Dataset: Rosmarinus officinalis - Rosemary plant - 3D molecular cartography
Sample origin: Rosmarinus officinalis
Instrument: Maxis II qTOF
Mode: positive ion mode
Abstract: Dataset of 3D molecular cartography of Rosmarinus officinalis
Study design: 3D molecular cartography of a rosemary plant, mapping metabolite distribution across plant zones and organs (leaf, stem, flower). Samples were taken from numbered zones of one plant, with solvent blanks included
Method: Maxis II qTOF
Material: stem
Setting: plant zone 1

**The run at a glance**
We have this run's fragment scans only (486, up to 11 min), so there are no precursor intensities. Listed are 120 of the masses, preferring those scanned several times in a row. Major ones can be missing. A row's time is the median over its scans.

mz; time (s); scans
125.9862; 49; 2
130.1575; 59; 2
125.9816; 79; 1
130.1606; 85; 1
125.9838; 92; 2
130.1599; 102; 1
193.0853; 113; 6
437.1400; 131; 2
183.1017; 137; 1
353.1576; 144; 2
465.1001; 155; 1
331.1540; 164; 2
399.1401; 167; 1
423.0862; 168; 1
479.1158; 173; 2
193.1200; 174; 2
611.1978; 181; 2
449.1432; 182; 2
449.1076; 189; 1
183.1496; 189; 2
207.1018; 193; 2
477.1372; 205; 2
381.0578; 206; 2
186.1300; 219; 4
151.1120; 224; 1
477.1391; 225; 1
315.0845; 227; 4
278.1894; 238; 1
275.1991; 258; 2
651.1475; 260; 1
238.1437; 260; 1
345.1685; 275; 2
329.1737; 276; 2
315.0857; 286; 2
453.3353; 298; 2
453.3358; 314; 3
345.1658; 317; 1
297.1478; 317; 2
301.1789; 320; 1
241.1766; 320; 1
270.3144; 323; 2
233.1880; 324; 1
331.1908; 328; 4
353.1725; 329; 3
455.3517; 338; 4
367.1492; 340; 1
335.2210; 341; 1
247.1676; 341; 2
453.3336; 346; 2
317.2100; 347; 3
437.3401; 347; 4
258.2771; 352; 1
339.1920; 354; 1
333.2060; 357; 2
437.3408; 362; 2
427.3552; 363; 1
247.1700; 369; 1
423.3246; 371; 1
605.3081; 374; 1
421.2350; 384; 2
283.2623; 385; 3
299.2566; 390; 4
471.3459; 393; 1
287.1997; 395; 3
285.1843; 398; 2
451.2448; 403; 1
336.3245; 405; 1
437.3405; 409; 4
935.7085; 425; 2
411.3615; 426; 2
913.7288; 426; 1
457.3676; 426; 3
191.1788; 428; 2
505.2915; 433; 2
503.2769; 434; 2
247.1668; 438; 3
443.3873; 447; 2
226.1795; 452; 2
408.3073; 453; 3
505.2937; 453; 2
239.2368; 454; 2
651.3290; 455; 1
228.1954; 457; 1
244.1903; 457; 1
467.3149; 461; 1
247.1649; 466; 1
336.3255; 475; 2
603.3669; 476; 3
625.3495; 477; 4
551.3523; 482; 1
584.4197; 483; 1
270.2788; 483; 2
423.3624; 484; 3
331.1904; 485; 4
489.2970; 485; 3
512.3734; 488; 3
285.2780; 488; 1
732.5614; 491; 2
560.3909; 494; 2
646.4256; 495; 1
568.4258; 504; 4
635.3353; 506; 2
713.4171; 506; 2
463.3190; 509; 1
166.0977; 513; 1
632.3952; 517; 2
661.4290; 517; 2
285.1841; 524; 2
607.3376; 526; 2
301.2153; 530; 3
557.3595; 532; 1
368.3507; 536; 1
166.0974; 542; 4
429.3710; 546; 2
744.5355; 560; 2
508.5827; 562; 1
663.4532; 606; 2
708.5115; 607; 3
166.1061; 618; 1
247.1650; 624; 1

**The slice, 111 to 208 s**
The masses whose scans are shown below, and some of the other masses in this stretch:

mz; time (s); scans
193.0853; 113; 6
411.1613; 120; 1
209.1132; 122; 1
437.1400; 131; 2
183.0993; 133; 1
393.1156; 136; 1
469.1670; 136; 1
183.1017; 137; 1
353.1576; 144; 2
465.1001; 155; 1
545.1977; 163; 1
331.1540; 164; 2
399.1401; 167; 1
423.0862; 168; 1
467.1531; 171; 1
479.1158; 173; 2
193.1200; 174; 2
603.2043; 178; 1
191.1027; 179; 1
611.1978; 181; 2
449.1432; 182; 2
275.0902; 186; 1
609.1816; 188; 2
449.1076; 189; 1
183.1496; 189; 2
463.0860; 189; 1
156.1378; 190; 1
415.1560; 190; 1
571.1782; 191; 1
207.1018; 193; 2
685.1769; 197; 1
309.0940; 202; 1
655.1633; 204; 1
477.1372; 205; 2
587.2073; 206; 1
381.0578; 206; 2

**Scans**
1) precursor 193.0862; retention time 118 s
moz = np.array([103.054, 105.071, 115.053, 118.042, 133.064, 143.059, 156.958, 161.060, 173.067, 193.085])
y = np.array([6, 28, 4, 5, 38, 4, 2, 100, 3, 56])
Composition C11H13O3+; not identified further. (p = 1.00). Class: Phenols.
Fragment ions:
- 193.085 = C11H13O3+ (precursor)
- 161.060 = C10H9O2+ (loss of CH4O)
- 133.064 = C9H9O+ (loss of C2H4O2)
- 103.054 = C8H7+ (loss of C3H6O3)

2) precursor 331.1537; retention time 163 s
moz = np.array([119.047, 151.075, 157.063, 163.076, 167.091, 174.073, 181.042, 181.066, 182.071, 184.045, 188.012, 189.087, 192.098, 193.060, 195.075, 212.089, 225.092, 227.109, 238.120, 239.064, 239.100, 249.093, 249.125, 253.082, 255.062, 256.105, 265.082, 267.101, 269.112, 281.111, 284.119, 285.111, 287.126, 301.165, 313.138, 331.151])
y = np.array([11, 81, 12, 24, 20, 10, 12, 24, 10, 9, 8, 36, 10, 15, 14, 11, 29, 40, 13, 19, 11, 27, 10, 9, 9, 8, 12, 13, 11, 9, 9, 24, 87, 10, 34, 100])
Likely formula C19H22O5 ([M+H]+, ion C19H23O5+).

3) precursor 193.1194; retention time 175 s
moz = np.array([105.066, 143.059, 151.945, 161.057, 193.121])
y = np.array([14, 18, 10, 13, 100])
Tentative composition C10H18NaO2+.

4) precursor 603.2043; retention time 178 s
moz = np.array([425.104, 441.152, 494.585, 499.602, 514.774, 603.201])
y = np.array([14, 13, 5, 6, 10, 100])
Tentative composition C28H36NaO13+. (p = 0.87)

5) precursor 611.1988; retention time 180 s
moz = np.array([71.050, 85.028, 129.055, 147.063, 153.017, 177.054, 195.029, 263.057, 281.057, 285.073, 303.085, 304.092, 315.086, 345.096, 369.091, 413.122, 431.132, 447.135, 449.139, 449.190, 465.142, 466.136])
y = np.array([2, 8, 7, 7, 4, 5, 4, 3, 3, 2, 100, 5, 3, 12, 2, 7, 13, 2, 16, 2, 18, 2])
Neutral formula C28H34O15 ([M+H]+); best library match Hesperidin, SMILES COc1ccc(C2CC(=O)c3c(O)cc(OC4OC(COC5OC(C)C(O)C(O)C5O)C(O)C(O)C4O)cc3O2)cc1O. The isomer Neohesperidin (COc1ccc(C2CC(=O)c3c(O)cc(OC4OC(CO)C(O)C(O)C4OC4OC(C)C(O)C(O)C4O)cc3O2)cc1O) fits about as well. Belongs to Phenylpropanoids and polyketides / Flavonoids.
Fragment ions:
- 431.132 = C22H23O9+
- 413.122 = C22H21O8+
- 345.096 = C18H17O7+
- 315.086 = C17H15O6+
- 303.085 = C16H15O6+
- 285.073 = C16H13O5+
- 195.029 = C9H7O5+
- 177.054 = C10H9O3+
- 153.017 = C7H5O4+
- 129.055 = C6H9O3+
- 85.028 = C4H5O2+
- 71.050 = C4H7O+

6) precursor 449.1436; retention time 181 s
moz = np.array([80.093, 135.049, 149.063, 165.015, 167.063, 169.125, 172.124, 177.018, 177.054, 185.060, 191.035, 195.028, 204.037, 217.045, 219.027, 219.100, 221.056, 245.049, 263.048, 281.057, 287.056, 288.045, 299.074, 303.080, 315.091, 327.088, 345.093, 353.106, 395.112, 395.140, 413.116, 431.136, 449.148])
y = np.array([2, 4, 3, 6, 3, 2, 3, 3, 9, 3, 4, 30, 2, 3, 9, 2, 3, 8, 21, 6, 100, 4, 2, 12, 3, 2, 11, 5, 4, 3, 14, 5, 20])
Likely formula C22H24O10 ([M+H]+, ion C22H25O10+). This scan alone may not settle the call. (p = 0.81).
Fragment ions:
- 395.112 = C22H19O7+ (loss of 3 H2O)
- 345.093 = C18H17O7+
- 287.056 = C15H11O6+
- 245.049 = C6H13O10+
- 219.027 = C11H7O5+
- 195.028 = C9H7O5+
- 177.054 = C10H9O3+

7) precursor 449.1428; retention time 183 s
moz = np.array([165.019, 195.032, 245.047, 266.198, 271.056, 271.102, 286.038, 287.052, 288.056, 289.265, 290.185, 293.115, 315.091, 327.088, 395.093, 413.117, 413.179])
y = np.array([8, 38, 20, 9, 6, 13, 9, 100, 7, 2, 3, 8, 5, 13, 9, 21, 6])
Composition C22H25O10+; not identified further. This scan alone may not settle the call. Some main peaks are unassigned, so the spectrum may be mixed.

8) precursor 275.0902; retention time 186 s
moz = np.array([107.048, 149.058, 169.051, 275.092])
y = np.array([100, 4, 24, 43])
[M+H]+ of C15H14O5, probably phloretin, O=C(CCc1ccc(O)cc1)c1c(O)cc(O)cc1O. (p = 0.86). Class: Linear 1,3-diarylpropanoids. This scan alone may not settle the call.
Fragment ions:
- 275.092 = C15H15O5+ (precursor)
- 107.048 = C7H7O+ hydroxybenzyl
Structure candidates for C15H14O5 [M+H]+, most likely first:
- phloretin, O=C(CCc1ccc(O)cc1)c1c(O)cc(O)cc1O, p=86%
- not listed, p=14%

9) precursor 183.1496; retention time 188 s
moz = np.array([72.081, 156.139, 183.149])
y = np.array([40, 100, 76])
Likely formula C10H18N2O ([M+H]+, ion C10H19N2O+). (p = 0.99).
Fragment ions:
- 183.149 = C10H19N2O+ (precursor)
- 156.139 = C9H18NO+ (loss of HCN)
- 72.081 = C4H10N+

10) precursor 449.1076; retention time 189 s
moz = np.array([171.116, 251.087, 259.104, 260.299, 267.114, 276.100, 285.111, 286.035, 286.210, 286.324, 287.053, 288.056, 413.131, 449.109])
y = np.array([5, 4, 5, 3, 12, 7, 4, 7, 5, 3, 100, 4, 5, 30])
Tentative composition C21H21O11+. (p = 0.80). Class: Flavonoids.
Fragment ions:
- 449.109 = C21H21O11+ (precursor)
- 287.053 = C15H11O6+
- 285.111 = C17H17O4+
- 171.116 = C13H15+

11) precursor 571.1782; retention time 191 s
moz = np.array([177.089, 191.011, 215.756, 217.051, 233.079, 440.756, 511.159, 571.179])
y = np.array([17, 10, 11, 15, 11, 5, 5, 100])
Tentative composition C27H32NaO12+. (p = 0.72)

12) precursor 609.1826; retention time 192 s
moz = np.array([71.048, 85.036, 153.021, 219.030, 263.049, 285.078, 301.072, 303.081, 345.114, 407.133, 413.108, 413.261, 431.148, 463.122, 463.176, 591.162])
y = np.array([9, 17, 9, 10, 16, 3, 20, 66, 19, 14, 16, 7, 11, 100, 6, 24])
[M+H]+ of C28H32O15; probably Diosmin, COc1ccc(-c2cc(=O)c3c(O)cc(OC4OC(COC5OC(C)C(O)C(O)C5O)C(O)C(O)C4O)cc3o2)cc1O or a near isomer. (p = 0.76). Class: Flavonoids.
Fragment ions:
- 463.176 = C27H27O7+
- 463.122 = C22H23O11+
- 431.148 = C26H23O6+
- 413.108 = C18H21O11+
- 407.133 = C20H23O9+
- 71.048 = C4H7O+
Structure candidates for C28H32O15 [M+H]+, most likely first:
- Diosmin, COc1ccc(-c2cc(=O)c3c(O)cc(OC4OC(COC5OC(C)C(O)C(O)C5O)C(O)C(O)C4O)cc3o2)cc1O, p=24%
- COc1ccc(-c2oc3cc(OC4OC(CO)C(O)C(O)C4OC4OC(C)C(O)C(O)C4O)cc(O)c3c(=O)c2O)cc1, p=4%
- not listed, p=72%

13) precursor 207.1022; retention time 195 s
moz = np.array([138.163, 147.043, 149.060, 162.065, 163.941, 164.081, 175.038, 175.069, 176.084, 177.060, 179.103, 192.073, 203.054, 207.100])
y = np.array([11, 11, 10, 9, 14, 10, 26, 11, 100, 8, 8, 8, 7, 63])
Tentative composition C12H15O3+. This scan alone may not settle the call.

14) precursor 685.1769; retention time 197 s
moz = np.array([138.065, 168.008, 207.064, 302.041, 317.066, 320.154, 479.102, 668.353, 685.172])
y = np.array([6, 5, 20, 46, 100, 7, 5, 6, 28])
Likely formula C33H32O16 ([M+H]+, ion C33H33O16+). (p = 0.82). Class: Flavonoids.
Fragment ions:
- 685.172 = C33H33O16+ (precursor)
- 479.102 = C18H23O15+
- 317.066 = C16H13O7+
- 302.041 = C15H10O7+•
- 207.064 = C11H11O4+

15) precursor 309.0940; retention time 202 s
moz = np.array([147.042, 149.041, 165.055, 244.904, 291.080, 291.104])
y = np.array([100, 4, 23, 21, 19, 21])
Tentative composition C15H17O7+. This scan alone may not settle the call. (p = 0.74).
Fragment ions:
- 165.055 = C9H9O3+
- 147.042 = C9H7O2+

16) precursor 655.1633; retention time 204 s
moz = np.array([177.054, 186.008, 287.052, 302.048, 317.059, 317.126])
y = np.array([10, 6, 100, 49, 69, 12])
Tentative composition C32H31O15+. (p = 0.90). Class: Flavonoids. This scan alone may not settle the call.
Fragment ions:
- 287.052 = C15H11O6+
- 177.054 = C10H9O3+

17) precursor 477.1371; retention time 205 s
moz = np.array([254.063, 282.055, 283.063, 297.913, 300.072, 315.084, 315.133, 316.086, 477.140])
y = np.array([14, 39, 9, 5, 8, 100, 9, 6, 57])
linaroside, COc1ccc(-c2cc(=O)c3c(O)c(OC)c(OC4OC(CO)C(O)C(O)C4O)cc3o2)cc1 or a close isomer (C23H24O11, [M+H]+). (p = 0.94). Class: Flavonoids.
Fragment ions:
- 477.140 = C23H25O11+ (precursor)
- 315.084 = C17H15O6+
- 283.063 = C9H15O10+

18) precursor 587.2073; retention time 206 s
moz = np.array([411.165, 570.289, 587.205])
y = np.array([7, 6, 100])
Tentative composition C28H36NaO12+. Another ion of the same compound would help confirm this. (p = 0.72).
Fragment ions:
- 587.205 = C28H36NaO12+ (precursor)
- 411.165 = C20H27O9+

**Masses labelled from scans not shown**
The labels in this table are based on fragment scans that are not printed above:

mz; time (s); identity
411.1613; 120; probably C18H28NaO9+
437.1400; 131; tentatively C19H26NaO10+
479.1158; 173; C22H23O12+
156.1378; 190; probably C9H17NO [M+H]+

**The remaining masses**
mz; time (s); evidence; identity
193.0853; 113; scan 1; C11H13O3+
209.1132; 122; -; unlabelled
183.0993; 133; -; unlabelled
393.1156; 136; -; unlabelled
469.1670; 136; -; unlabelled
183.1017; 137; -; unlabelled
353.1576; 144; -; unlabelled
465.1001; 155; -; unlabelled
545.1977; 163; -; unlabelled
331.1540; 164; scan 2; probably C19H22O5 [M+H]+
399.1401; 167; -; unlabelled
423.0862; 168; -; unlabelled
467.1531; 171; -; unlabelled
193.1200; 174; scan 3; tentatively C10H18NaO2+
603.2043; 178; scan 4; tentatively C28H36NaO13+
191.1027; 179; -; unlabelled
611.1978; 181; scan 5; putatively Hesperidin or an isomer, C28H34O15 [M+H]+
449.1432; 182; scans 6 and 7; probably C22H24O10 [M+H]+
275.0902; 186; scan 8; likely phloretin, C15H14O5 [M+H]+
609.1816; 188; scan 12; likely Diosmin or an isomer, C28H32O15 [M+H]+
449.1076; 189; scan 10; tentatively C21H21O11+
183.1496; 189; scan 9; probably C10H18N2O [M+H]+
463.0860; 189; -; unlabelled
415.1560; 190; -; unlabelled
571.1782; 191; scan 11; tentatively C27H32NaO12+
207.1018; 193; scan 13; tentatively C12H15O3+
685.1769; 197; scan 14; probably C33H32O16 [M+H]+
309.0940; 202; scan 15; tentatively C15H17O7+
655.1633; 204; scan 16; tentatively C32H31O15+
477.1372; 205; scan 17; linaroside or an isomer, C23H24O11 [M+H]+
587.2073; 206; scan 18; tentatively C28H36NaO12+
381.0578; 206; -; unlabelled